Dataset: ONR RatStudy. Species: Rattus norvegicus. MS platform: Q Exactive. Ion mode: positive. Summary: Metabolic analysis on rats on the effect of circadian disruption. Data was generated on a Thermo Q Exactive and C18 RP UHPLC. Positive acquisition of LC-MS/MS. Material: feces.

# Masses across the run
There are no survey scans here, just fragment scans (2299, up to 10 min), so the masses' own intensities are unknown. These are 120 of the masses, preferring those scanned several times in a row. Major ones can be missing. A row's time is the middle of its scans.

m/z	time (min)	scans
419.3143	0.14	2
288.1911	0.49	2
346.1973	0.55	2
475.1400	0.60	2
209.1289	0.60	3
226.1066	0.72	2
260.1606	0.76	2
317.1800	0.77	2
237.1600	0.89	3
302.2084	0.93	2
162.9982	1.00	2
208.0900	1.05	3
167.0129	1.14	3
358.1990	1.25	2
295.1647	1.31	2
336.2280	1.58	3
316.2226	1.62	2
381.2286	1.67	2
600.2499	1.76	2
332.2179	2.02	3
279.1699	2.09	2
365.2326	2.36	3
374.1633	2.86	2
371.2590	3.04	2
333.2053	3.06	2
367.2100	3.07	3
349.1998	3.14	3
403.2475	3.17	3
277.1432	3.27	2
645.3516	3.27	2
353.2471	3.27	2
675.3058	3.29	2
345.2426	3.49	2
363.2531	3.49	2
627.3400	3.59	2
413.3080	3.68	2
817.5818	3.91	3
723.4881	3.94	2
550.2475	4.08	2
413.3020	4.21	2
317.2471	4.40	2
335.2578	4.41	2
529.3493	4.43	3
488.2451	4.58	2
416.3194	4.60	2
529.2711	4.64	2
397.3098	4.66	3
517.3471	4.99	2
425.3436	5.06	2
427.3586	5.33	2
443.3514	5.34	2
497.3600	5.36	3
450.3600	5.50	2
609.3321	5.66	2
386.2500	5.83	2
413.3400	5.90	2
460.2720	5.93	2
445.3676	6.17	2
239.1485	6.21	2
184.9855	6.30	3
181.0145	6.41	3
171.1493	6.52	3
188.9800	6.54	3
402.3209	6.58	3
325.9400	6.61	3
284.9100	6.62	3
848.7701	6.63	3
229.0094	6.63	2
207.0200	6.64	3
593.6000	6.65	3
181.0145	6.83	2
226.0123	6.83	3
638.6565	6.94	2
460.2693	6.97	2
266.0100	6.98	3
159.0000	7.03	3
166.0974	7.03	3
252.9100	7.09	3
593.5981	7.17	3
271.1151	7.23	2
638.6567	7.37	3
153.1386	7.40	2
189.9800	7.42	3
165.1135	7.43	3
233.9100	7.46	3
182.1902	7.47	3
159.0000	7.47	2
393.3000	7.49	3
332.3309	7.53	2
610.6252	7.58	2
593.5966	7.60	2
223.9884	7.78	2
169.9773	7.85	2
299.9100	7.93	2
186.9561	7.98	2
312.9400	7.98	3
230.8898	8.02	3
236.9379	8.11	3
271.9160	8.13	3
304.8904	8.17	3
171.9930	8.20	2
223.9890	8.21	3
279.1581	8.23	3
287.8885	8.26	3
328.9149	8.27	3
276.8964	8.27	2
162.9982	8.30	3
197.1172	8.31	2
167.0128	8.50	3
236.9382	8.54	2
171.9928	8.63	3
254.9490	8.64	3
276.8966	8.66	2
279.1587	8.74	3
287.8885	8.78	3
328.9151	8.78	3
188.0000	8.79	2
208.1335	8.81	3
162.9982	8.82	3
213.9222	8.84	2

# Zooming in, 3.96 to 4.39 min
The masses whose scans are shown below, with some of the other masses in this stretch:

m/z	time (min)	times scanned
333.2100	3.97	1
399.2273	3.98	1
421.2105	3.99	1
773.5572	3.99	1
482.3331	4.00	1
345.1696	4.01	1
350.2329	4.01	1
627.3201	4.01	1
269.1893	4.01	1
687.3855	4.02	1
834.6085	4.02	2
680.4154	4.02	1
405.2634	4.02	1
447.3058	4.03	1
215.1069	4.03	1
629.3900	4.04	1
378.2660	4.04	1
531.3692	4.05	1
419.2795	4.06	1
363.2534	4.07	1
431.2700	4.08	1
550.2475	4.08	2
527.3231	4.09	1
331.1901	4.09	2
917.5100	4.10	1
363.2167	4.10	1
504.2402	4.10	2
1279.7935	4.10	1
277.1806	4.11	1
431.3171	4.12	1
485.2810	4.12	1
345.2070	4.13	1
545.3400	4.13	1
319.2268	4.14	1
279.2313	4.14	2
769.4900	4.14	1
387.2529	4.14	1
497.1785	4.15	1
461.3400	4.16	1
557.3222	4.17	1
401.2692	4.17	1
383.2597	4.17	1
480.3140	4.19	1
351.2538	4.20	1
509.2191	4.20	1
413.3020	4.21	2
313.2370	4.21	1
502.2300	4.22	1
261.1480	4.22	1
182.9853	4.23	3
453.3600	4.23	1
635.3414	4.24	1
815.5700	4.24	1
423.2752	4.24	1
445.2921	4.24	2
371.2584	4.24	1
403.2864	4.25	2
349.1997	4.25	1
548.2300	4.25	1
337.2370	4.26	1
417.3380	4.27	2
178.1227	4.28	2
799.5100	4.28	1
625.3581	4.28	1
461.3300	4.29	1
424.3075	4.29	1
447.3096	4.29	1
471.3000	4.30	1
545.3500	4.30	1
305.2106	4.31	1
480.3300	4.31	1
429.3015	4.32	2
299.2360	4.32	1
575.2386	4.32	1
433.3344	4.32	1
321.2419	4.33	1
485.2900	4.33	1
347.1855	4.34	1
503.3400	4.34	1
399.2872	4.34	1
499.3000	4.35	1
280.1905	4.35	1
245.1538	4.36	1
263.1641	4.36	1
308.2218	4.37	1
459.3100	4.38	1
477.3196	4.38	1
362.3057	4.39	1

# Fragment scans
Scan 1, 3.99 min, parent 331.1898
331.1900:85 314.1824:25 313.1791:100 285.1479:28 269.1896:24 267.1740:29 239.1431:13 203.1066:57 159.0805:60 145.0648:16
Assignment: Composition C20H27O4+; not identified further. Class: Prenol lipids.
Fragment ions: 145.0648 C10H9O+ (C10H18O3 lost) | 159.0805 C11H11O+ (C9H16O3 lost) | 203.1066 C13H15O2+ (C7H12O2 lost) | 239.1431 C17H19O+ (C3H8O3 lost) | 267.1740 C19H23O+ (CH2O2 + H2O lost) | 269.1896 C19H25O+ (CH2O3 lost) | 285.1479 C18H21O3+ (C2H6O lost) | 313.1791 C20H25O3+ (H2O lost) | 331.1900 C20H27O4+ precursor

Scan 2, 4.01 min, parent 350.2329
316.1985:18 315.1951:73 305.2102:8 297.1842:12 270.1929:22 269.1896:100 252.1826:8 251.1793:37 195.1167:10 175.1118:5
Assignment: Tentatively CC(C)(O)c1ccc2c(c1)C(O)CC1C(C)(C(=O)O)CCCC21C or a related isomer (C20H28O4, [M+NH4]+).
Fragment ions: 175.1118 C12H15O+ (C8H17NO3 lost) | 251.1793 C19H23+ | 269.1896 C19H25O+ | 297.1842 C20H25O2+ (2 H2O + NH3 lost) | 305.2102 C19H29O3+ (CH3NO lost) | 315.1951 C20H27O3+ (H2O + NH3 lost)
Structure candidates for C20H28O4 [M+NH4]+, most likely first: CC(C)(O)c1ccc2c(c1)C(O)CC1C(C)(C(=O)O)CCCC21C: 0.28 | CC(CO)c1ccc2c(c1)C(O)CC1C(C)(C(=O)O)CCCC21C: 0.12 | 1beta,7beta-Dihydroxydehydroabietic acid, CC(C)c1ccc2c(c1)C(O)CC1C(C)(C(=O)O)CCC(O)C21C: 0.05 | CC(C)(O)c1ccc2c(c1)CCC1C(C)(C(=O)O)CCC(O)C21C: 0.03 | CC(O)(CO)c1ccc2c(c1)CCC1C(C)(C(=O)O)CCCC21C: 0.03 | something else: 0.49

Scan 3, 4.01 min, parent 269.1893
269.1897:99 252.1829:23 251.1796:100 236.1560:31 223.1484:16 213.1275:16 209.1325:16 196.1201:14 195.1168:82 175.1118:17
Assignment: Composition C19H25O+; not identified further.
Fragment ions: 175.1118 C12H15O+ (C7H10 lost) | 195.1168 C15H15+ (C4H10O lost) | 209.1325 C16H17+ (C3H8O lost) | 213.1275 C15H17O+ (C4H8 lost) | 223.1484 C17H19+ (C2H6O lost) | 236.1560 C18H20+• | 251.1796 C19H23+ (H2O lost) | 269.1897 C19H25O+ precursor

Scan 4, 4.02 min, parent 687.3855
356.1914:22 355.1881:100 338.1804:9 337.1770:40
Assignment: Elutes with scan 2, and the two masses fit one molecule, C20H28O4, as [M+NH4]+ there and [2M+Na]+ here. That would make the ion C40H56NaO8+.
Fragment ions: 337.1770 C20H26NaO3+ | 355.1881 C20H28NaO4+

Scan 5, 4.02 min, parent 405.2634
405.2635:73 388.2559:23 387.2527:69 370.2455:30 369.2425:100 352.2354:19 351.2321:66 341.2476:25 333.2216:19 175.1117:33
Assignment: Likely formula C24H36O5 ([M+H]+, ion C24H37O5+). Class: Steroids and steroid derivatives.
Fragment ions: 175.1117 C12H15O+ | 333.2216 C24H29O+ | 341.2476 C23H33O2+ (CH2O2 + H2O lost) | 351.2321 C24H31O2+ (3 H2O lost) | 369.2425 C24H33O3+ (2 H2O lost) | 387.2527 C24H35O4+ (H2O lost) | 405.2635 C24H37O5+ precursor
Structure candidates for C24H36O5 [M+H]+, most likely first: 12alpha-hydroxy-3,7-diketocholanic acid, CC(CCC(=O)O)C1CCC2C3C(=O)CC4CC(=O)CCC4(C)C3CC(O)C12C: 0.15 | 3alpha,12alpha-Dihydroxy-6-oxo-5beta-chol-7-en-24-oic Acid, CC(CCC(=O)O)C1CCC2C3=CC(=O)C4CC(O)CCC4(C)C3CC(O)C21C: 0.09 | 6,7-diketolithocholic acid, CC(CCC(=O)O)C1CCC2C3C(=O)C(=O)C4CC(O)CCC4(C)C3CCC12C: 0.04 | 3alpha-Hydroxy-1,7-dioxo-5beta-cholan-24-oic Acid, CC(CCC(=O)O)C1CCC2C3C(=O)CC4CC(O)CC(=O)C4(C)C3CCC12C: 0.04 | 2beta,3beta-Dihydroxy-6-oxo-5alpha-chol-7-en-24-oic acid, CC(CCC(=O)O)C1CCC2C3=CC(=O)C4CC(O)C(O)CC4(C)C3CCC21C: 0.03 | something else: 0.65

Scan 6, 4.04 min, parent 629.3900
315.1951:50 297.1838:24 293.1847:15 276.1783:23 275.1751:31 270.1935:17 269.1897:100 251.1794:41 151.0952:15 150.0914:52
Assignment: No confident match or formula.

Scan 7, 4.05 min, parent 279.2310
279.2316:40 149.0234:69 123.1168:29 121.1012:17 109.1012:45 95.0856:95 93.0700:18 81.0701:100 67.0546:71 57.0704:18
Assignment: Composition C18H31O2+; not identified further. Class: Fatty Acyls.
Fragment ions: 57.0704 C4H9+ | 67.0546 C5H7+ | 81.0701 C6H9+ (C12H22O2 lost) | 93.0700 C7H9+ (C11H22O2 lost) | 95.0856 C7H11+ (C11H20O2 lost) | 109.1012 C8H13+ (C10H18O2 lost) | 121.1012 C9H13+ (C9H18O2 lost) | 123.1168 C9H15+ (C9H16O2 lost) | 279.2316 C18H31O2+ precursor

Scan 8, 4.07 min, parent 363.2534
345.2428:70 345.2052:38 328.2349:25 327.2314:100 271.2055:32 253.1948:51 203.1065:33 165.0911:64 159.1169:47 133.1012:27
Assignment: Composition C22H35O4+; not identified further. Class: Steroids and steroid derivatives.
Fragment ions: 133.1012 C10H13+ | 159.1169 C12H15+ | 165.0911 C10H13O2+ (C12H22O2 lost) | 203.1065 C13H15O2+ (C9H20O2 lost) | 253.1948 C19H25+ | 271.2055 C19H27O+ (C3H8O3 lost) | 327.2314 C22H31O2+ (2 H2O lost) | 345.2428 C22H33O3+ (H2O lost)

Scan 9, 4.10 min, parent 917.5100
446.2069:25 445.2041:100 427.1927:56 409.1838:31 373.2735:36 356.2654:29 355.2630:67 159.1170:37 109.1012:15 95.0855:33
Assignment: Tentative composition C46H77O18+.
Fragment ions: 95.0855 C7H11+ | 109.1012 C8H13+ | 159.1170 C12H15+ | 355.2630 C24H35O2+ | 373.2735 C24H37O3+ | 409.1838 C21H29O8+ | 427.1927 C28H27O4+

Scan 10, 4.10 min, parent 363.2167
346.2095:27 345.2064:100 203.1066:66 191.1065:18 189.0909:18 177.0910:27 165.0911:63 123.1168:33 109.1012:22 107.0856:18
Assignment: Likely formula C21H30O5 ([M+H]+, ion C21H31O5+).
Fragment ions: 107.0856 C8H11+ | 109.1012 C8H13+ | 123.1168 C9H15+ | 165.0911 C10H13O2+ (C11H18O3 lost) | 177.0910 C11H13O2+ (C10H18O3 lost) | 189.0909 C12H13O2+ (C9H18O3 lost) | 191.1065 C12H15O2+ (C9H16O3 lost) | 203.1066 C13H15O2+ (C8H16O3 lost) | 345.2064 C21H29O4+ (H2O lost)

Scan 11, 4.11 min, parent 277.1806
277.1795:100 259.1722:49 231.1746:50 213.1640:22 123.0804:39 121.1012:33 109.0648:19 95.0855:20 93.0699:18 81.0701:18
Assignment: Composition C17H25O3+; not identified further.
Fragment ions: 81.0701 C6H9+ (C11H16O3 lost) | 93.0699 C7H9+ (C10H16O3 lost) | 95.0855 C7H11+ (C10H14O3 lost) | 109.0648 C7H9O+ (C10H16O2 lost) | 121.1012 C9H13+ (C8H12O3 lost) | 123.0804 C8H11O+ (C9H14O2 lost) | 213.1640 C16H21+ (CH2O2 + H2O lost) | 231.1746 C16H23O+ (CH2O2 lost) | 277.1795 C17H25O3+ precursor
Structure candidates for C17H24O3 [M+H]+, most likely first: 13-Keto-8(14)-Podocarpen-18-oic acid, CC1(C(=O)O)CCCC2(C)C3CCC(=O)C=C3CCC12: 0.10 | something else: 0.90

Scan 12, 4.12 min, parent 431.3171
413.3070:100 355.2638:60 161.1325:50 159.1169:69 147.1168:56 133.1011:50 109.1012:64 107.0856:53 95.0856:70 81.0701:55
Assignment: Composition C27H43O4+; not identified further. Class: Steroids and steroid derivatives.
Fragment ions: 81.0701 C6H9+ | 95.0856 C7H11+ | 107.0856 C8H11+ | 109.1012 C8H13+ | 133.1011 C10H13+ | 147.1168 C11H15+ | 159.1169 C12H15+ | 161.1325 C12H17+ | 355.2638 C24H35O2+ (C3H8O2 lost) | 413.3070 C27H41O3+ (H2O lost)

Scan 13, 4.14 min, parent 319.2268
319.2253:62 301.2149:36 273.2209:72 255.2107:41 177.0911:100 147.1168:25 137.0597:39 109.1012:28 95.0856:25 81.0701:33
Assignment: Composition C20H31O3+; not identified further.
Fragment ions: 81.0701 C6H9+ | 95.0856 C7H11+ | 109.1012 C8H13+ | 137.0597 C8H9O2+ (C12H22O lost) | 147.1168 C11H15+ (C9H16O3 lost) | 177.0911 C11H13O2+ (C9H18O lost) | 255.2107 C19H27+ (CH2O2 + H2O lost) | 273.2209 C19H29O+ (CH2O2 lost) | 301.2149 C20H29O2+ (H2O lost) | 319.2253 C20H31O3+ precursor

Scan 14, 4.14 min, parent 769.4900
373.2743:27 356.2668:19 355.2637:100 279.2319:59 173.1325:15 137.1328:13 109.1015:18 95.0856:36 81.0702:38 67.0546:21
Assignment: Small ions: 173.1325 C13H17+, 137.1328 C10H17+, 109.1015 C8H13+, 95.0856 C7H11+, 81.0702 C6H9+, 67.0546 C5H7+.

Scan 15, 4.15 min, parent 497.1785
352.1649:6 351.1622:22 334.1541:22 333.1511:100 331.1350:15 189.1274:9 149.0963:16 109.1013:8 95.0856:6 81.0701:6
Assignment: Small ions: 149.0963 C10H13O+, 109.1013 C8H13+, 95.0856 C7H11+, 81.0701 C6H9+. Tentative formulas, best first: C25H30NaO9+, score 0.25.

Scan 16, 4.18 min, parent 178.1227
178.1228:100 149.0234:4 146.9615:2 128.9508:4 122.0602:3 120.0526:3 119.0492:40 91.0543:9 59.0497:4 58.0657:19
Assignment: [M]+ of C11H16NO; best candidate, uncertain: trimethyl(phenacyl)azanium, C[N+](C)(C)CC(=O)c1ccccc1.
Fragment ions: 58.0657 C3H8N+ (C8H8O lost) | 59.0497 C3H7O+ (C8H9N lost) | 91.0543 C7H7+ (C4H9NO lost) | 119.0492 C8H7O+ (C3H9N lost) | 122.0602 C7H8NO+ (C4H8 lost) | 178.1228 C11H16NO+ precursor
Structure candidates for C11H16NO [M]+, most likely first: trimethyl(phenacyl)azanium, C[N+](C)(C)CC(=O)c1ccccc1: 0.61 | something else: 0.39

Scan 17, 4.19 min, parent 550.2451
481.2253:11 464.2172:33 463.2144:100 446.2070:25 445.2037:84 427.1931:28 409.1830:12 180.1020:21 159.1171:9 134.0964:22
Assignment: Small ions: 159.1171 C12H15+, 134.0964 C9H12N+. Tentative formulas, best first: C31H36NO8+, score 0.50.

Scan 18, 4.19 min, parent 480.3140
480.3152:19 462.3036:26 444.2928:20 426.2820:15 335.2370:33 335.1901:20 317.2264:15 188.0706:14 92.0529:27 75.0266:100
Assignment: Likely formula C27H45NO4S ([M+H]+, ion C27H46NO4S+). Class: Steroids and steroid derivatives.
Fragment ions: 75.0266 C3H7S+ | 92.0529 C3H10NS+ | 188.0706 C11H10NO2+ | 317.2264 C24H29+ | 335.1901 C19H29NO2S+• | 335.2370 C24H31O+ | 426.2820 C27H40NOS+ (3 H2O lost) | 444.2928 C27H42NO2S+ (2 H2O lost) | 462.3036 C27H44NO3S+ (H2O lost) | 480.3152 C27H46NO4S+ precursor
Structure candidates for C27H45NO4S [M+H]+, most likely first: CSCCNC(=O)CCC(C)C1CCC2C3C(O)CC4CC(O)CCC4(C)C3CC(=O)C12C (in silico): 0.14 | something else: 0.86

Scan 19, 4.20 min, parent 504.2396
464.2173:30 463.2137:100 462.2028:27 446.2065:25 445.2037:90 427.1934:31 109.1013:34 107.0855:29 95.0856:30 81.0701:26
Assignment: Small ions: 109.1013 C8H13+, 107.0855 C8H11+, 95.0856 C7H11+, 81.0701 C6H9+. Tentative formulas, best first: C30H34NO6+, score 0.27; C18H38N3O13+, score 0.13.

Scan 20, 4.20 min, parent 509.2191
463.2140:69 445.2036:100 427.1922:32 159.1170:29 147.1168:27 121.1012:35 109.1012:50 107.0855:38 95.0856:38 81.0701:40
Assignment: Mass differences fit CH2O2 to 463.2140, CH2O2 + H2O to 445.2036. Small ions: 159.1170 C12H15+, 147.1168 C11H15+, 121.1012 C9H13+, 109.1012 C8H13+, 107.0855 C8H11+, 95.0856 C7H11+, 81.0701 C6H9+. Tentative formulas, best first: C29H33O8+, score 0.40.

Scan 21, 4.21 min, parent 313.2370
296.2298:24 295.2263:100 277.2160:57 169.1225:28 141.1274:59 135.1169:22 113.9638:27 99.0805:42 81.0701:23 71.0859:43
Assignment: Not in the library, but it fragments like FA 18:2;O offset by +15.9949 = +O. Ion C18H33O4+, neutral C18H32O4. The link is tentative.
Fragment ions: 71.0859 C5H11+ | 81.0701 C6H9+ | 99.0805 C6H11O+ | 135.1169 C10H15+ (C8H18O4 lost) | 169.1225 C10H17O2+ (C8H16O2 lost) | 277.2160 C18H29O2+ (2 H2O lost) | 295.2263 C18H31O3+ (H2O lost)

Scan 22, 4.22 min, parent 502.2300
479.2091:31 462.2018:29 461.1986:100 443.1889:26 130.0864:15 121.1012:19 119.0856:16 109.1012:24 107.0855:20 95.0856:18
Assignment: Small ions: 121.1012 C9H13+, 119.0856 C9H11+, 109.1012 C8H13+, 107.0855 C8H11+, 95.0856 C7H11+.

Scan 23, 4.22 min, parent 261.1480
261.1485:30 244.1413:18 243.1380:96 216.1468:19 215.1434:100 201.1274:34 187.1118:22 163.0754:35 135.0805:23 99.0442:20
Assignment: Composition C16H21O3+; not identified further.
Fragment ions: 99.0442 C5H7O2+ (C11H14O lost) | 135.0805 C9H11O+ (C7H10O2 lost) | 163.0754 C10H11O2+ (C6H10O lost) | 187.1118 C13H15O+ (C3H6O2 lost) | 201.1274 C14H17O+ (C2H4O2 lost) | 215.1434 C15H19O+ (CH2O2 lost) | 243.1380 C16H19O2+ (H2O lost) | 261.1485 C16H21O3+ precursor

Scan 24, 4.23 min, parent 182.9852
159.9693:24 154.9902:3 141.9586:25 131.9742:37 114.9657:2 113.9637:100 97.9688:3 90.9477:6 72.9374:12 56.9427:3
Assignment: Likely inorganic or metal-containing ion.

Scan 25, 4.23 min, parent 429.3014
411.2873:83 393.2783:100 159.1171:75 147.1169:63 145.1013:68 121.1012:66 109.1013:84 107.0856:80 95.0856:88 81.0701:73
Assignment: Composition C27H41O4+; not identified further.
Fragment ions: 81.0701 C6H9+ | 95.0856 C7H11+ | 107.0856 C8H11+ | 109.1013 C8H13+ | 121.1012 C9H13+ | 145.1013 C11H13+ | 147.1169 C11H15+ | 159.1171 C12H15+ | 393.2783 C27H37O2+ (2 H2O lost) | 411.2873 C27H39O3+ (H2O lost)

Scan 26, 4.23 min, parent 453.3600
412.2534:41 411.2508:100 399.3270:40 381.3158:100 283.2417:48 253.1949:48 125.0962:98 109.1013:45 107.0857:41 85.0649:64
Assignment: Tentatively 5beta-Bufol, CC(CCCC(C)(O)CO)C1CCC2C3C(O)CC4CC(O)CCC4(C)C3CC(O)C12C or a related isomer (C27H48O5, [M+H]+). Class: Steroids and steroid derivatives.
Fragment ions: 85.0649 C5H9O+ | 107.0857 C8H11+ | 109.1013 C8H13+ | 125.0962 C8H13O+ | 381.3158 C27H41O+ | 399.3270 C27H43O2+ (3 H2O lost)

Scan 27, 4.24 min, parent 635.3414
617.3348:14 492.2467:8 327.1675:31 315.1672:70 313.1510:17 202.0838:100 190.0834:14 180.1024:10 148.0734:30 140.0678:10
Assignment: Tentative composition C33H48N4NaO7+.
Fragment ions: 140.0678 C5H11NNaO2+ | 148.0734 C7H11NNaO+ | 180.1024 C10H14NO2+ | 202.0838 C10H13NNaO2+ | 617.3348 C33H46N4NaO6+ (H2O lost)

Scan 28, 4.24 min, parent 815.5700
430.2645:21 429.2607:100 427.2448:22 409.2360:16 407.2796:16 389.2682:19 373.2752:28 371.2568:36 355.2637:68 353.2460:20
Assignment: No confident match or formula.

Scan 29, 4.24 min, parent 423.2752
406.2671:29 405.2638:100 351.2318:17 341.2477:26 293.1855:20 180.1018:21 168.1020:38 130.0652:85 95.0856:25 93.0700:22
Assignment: Composition C24H39O6+; not identified further. Another ion of the same compound would help confirm this.
Fragment ions: 93.0700 C7H9+ | 95.0856 C7H11+ | 341.2477 C23H33O2+ | 351.2318 C24H31O2+ | 405.2638 C24H37O5+ (H2O lost)

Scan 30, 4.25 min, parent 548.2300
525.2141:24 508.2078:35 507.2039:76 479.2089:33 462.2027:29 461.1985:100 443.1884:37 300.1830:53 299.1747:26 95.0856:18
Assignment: Small ions: 95.0856 C7H11+.

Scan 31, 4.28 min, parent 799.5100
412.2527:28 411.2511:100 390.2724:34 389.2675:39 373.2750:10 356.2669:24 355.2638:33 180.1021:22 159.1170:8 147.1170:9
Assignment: Tentative composition C48H72NaO8+.
Fragment ions: 147.1170 C11H15+ | 159.1170 C12H15+ | 355.2638 C24H35O2+ | 356.2669 C22H37NaO2+• | 373.2750 C24H37O3+

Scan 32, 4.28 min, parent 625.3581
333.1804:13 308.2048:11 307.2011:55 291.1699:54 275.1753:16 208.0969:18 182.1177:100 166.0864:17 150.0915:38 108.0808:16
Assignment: Tentative composition C34H49N4O7+.
Fragment ions: 108.0808 C7H10N+ | 150.0915 C9H12NO+ | 166.0864 C9H12NO2+ | 182.1177 C10H16NO2+ | 208.0969 C11H14NO3+ | 275.1753 C16H23N2O2+ | 291.1699 C16H23N2O3+ | 307.2011 C17H27N2O3+ | 333.1804 C18H25N2O4+

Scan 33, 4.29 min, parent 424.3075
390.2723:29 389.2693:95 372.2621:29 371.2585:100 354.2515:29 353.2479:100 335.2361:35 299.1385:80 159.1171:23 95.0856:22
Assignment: Likely formula C24H38O5 ([M+NH4]+, ion C24H42NO5+). A better scan would help confirm this.
Fragment ions: 95.0856 C7H11+ | 159.1171 C12H15+ | 335.2361 C24H31O+ | 353.2479 C24H33O2+ | 371.2585 C24H35O3+ (2 H2O + NH3 lost) | 389.2693 C24H37O4+ (H2O + NH3 lost)
Structure candidates for C24H38O5 [M+NH4]+, most likely first: CC(CCC(=O)O)C1CCC2C3=C(CC(O)C21C)C1(C)CCC(O)CC1CC3O: 0.23 | something else: 0.77

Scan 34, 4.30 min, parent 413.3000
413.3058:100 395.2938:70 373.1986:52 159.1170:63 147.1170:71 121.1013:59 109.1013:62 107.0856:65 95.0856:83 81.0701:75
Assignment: Small ions: 159.1170 C12H15+, 147.1170 C11H15+, 121.1013 C9H13+, 109.1013 C8H13+, 107.0856 C8H11+, 95.0856 C7H11+, 81.0701 C6H9+. Tentative formulas, best first: C22H41N2O5+, score 0.17.

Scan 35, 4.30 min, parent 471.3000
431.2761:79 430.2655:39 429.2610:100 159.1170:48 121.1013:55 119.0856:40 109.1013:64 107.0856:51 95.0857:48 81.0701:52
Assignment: Small ions: 159.1170 C12H15+, 121.1013 C9H13+, 119.0856 C9H11+, 109.1013 C8H13+, 107.0856 C8H11+, 95.0857 C7H11+, 81.0701 C6H9+.

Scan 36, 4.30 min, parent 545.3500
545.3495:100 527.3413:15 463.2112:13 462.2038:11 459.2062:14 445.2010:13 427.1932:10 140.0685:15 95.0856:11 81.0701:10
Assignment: Tentative composition C32H49O7+. A better scan would help confirm this.

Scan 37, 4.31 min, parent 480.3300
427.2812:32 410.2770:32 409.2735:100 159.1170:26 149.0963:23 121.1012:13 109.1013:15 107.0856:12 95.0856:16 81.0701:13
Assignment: Likely formula C27H42O6 ([M+NH4]+, ion C27H46NO6+). Class: Steroids and steroid derivatives.
Fragment ions: 81.0701 C6H9+ | 95.0856 C7H11+ | 107.0856 C8H11+ | 109.1013 C8H13+ | 121.1012 C9H13+ | 149.0963 C10H13O+ | 159.1170 C12H15+ | 409.2735 C27H37O3+

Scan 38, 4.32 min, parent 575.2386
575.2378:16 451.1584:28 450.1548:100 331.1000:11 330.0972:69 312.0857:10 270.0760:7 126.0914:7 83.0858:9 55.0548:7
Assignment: Small ions: 83.0858 C6H11+, 55.0548 C4H7+.

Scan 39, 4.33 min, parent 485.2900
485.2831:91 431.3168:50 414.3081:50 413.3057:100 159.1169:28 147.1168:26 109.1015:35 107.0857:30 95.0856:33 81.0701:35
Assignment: Small ions: 159.1169 C12H15+, 147.1168 C11H15+, 109.1015 C8H13+, 107.0857 C8H11+, 95.0856 C7H11+, 81.0701 C6H9+.

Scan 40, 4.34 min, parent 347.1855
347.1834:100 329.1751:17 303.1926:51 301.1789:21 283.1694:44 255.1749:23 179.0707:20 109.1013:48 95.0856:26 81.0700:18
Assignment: Composition C20H27O5+; not identified further.
Fragment ions: 81.0700 C6H9+ | 95.0856 C7H11+ | 109.1013 C8H13+ | 179.0707 C10H11O3+ (C10H16O2 lost) | 255.1749 C18H23O+ (C2H4O4 lost) | 283.1694 C19H23O2+ (CH2O2 + H2O lost) | 301.1789 C19H25O3+ (CH2O2 lost) | 329.1751 C20H25O4+ (H2O lost) | 347.1834 C20H27O5+ precursor

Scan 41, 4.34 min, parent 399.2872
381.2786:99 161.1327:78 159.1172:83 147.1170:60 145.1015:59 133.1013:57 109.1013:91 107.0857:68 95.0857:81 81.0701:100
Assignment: Composition C26H39O3+; not identified further. Class: Steroids and steroid derivatives.
Fragment ions: 81.0701 C6H9+ | 95.0857 C7H11+ | 107.0857 C8H11+ | 109.1013 C8H13+ | 133.1013 C10H13+ | 145.1015 C11H13+ | 147.1170 C11H15+ | 159.1172 C12H15+ | 161.1327 C12H17+ | 381.2786 C26H37O2+ (H2O lost)

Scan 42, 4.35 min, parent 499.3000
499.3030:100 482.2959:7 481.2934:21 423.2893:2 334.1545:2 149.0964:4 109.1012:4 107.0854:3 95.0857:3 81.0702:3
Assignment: Likely formula C28H44O6 ([M+Na]+, ion C28H44NaO6+).
Fragment ions: 81.0702 C6H9+ | 95.0857 C7H11+ | 107.0854 C8H11+ | 109.1012 C8H13+ | 149.0964 C10H13O+ | 481.2934 C28H42NaO5+ (H2O lost) | 499.3030 C28H44NaO6+ precursor

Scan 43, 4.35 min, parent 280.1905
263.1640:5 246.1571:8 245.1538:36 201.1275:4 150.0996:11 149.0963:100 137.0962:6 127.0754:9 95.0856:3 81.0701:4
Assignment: Composition C16H26NO3+; not identified further.
Fragment ions: 81.0701 C6H9+ (C10H17NO3 lost) | 127.0754 C7H11O2+ (C9H15NO lost) | 137.0962 C9H13O+ (C7H13NO2 lost) | 149.0963 C10H13O+ (C6H13NO2 lost) | 245.1538 C16H21O2+ (H2O + NH3 lost) | 263.1640 C16H23O3+ (NH3 lost)

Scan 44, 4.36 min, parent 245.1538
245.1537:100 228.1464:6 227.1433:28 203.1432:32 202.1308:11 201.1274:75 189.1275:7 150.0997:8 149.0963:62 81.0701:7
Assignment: Composition C16H21O2+; not identified further.
Fragment ions: 81.0701 C6H9+ (C10H12O2 lost) | 149.0963 C10H13O+ (C6H8O lost) | 189.1275 C13H17O+ (C3H4O lost) | 201.1274 C14H17O+ (C2H4O lost) | 203.1432 C14H19O+ (C2H2O lost) | 227.1433 C16H19O+ (H2O lost) | 245.1537 C16H21O2+ precursor

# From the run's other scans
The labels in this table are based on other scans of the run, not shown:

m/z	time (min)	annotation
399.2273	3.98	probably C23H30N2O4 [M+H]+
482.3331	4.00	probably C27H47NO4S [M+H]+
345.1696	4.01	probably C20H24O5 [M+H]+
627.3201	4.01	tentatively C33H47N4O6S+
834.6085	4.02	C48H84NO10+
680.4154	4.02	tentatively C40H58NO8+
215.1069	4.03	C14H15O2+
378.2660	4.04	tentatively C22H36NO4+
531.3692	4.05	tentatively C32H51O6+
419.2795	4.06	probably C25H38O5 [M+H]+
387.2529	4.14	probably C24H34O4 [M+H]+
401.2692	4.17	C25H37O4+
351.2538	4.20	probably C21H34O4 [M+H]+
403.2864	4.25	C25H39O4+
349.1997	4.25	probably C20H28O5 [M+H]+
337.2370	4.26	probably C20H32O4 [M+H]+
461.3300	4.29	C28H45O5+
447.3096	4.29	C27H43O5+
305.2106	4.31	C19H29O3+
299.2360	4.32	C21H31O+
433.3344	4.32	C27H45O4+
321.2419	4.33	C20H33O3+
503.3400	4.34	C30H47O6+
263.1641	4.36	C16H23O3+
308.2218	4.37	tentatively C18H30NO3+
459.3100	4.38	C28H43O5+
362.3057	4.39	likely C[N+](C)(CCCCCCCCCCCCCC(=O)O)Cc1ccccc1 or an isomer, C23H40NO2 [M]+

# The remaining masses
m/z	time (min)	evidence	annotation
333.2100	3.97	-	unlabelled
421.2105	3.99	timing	probably [M+Na]+ of the molecule that gives 399.2273 (C23H30N2O4)
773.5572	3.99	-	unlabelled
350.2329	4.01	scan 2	tentatively CC(C)(O)c1ccc2c(c1)C(O)CC1C(C)(C(=O)O)CCCC21C or an isomer, C20H28O4 [M+NH4]+
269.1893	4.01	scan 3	C19H25O+
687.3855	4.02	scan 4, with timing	probably [2M+Na]+ of the molecule that gives 350.2329 (C20H28O4)
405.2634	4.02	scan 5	probably C24H36O5 [M+H]+
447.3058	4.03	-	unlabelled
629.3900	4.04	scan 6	unlabelled
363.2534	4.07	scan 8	C22H35O4+
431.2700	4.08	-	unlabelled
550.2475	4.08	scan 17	unlabelled
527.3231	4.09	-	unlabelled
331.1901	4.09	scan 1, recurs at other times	C20H27O4+ (perhaps background, or a peak's tail)
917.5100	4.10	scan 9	tentatively C46H77O18+
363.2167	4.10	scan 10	probably C21H30O5 [M+H]+
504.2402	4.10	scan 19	unlabelled
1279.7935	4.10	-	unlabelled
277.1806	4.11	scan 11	C17H25O3+
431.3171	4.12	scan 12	C27H43O4+
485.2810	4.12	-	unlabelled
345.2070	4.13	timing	probably [M+H-H2O]+ of the molecule that gives 363.2167 (C21H30O5)
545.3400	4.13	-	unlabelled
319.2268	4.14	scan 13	C20H31O3+
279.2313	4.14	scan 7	C18H31O2+
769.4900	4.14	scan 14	unlabelled
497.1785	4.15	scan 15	unlabelled
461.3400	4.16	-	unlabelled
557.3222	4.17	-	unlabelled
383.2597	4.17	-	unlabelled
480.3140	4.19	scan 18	probably C27H45NO4S [M+H]+
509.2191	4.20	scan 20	unlabelled
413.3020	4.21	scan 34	unlabelled
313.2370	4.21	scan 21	C18H33O4+
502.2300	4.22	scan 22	unlabelled
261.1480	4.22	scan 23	C16H21O3+
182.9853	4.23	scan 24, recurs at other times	probably an inorganic or metal-containing ion (perhaps background, or a peak's tail)
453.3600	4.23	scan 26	tentatively 5beta-Bufol or an isomer, C27H48O5 [M+H]+
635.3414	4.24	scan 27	tentatively C33H48N4NaO7+
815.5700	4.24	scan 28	unlabelled
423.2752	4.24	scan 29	probably C24H39O6+
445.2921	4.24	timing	probably [M+H-H2O]+ of the molecule that gives 480.3300 (C27H42O6)
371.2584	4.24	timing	probably [M+H-2H2O]+ of the molecule that gives 424.3075 (C24H38O5)
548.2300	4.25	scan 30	unlabelled
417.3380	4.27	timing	probably [M+H-2H2O]+ of the molecule that gives 453.3600 (tentatively 5beta-Bufol or an isomer)
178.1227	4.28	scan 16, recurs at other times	tentatively trimethyl(phenacyl)azanium, C11H16NO [M]+ (perhaps background, or a peak's tail)
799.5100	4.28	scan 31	tentatively C48H72NaO8+
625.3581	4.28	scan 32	tentatively C34H49N4O7+
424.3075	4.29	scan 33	probably C24H38O5 [M+NH4]+
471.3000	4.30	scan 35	unlabelled
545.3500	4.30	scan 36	tentatively C32H49O7+
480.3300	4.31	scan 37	probably C27H42O6 [M+NH4]+
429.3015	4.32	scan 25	C27H41O4+
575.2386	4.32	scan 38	unlabelled
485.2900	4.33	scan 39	unlabelled
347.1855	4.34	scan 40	C20H27O5+
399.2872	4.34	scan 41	C26H39O3+
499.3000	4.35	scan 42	probably C28H44O6 [M+Na]+
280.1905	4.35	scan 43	C16H26NO3+
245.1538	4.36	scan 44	C16H21O2+
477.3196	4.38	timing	probably [M+H]+ of the molecule that gives 499.3000 (C28H44O6)

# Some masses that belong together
- At 3.98 min, 2 masses probably come from one molecule, C23H30N2O4: 399.2273 [M+H]+ and 421.2105 [M+Na]+.
- At 4.01 min, 2 masses probably come from one molecule, tentatively CC(C)(O)c1ccc2c(c1)C(O)CC1C(C)(C(=O)O)CCCC21C or an isomer (C20H28O4): 350.2329 [M+NH4]+ and 687.3855 [2M+Na]+.
- At 4.10 min, 2 masses probably come from one molecule, C21H30O5: 363.2167 [M+H]+ and 345.2070 [M+H-H2O]+.
- At 4.23 min, 2 masses probably come from one molecule, tentatively 5beta-Bufol or an isomer (C27H48O5): 453.3600 [M+H]+ and 417.3380 [M+H-2H2O]+.
- At 4.29 min, 2 masses probably come from one molecule, C24H38O5: 424.3075 [M+NH4]+ and 371.2584 [M+H-2H2O]+.
- At 4.31 min, 2 masses probably come from one molecule, C27H42O6: 480.3300 [M+NH4]+ and 445.2921 [M+H-H2O]+.
- At 4.35 min, 2 masses probably come from one molecule, C28H44O6: 499.3000 [M+Na]+ and 477.3196 [M+H]+.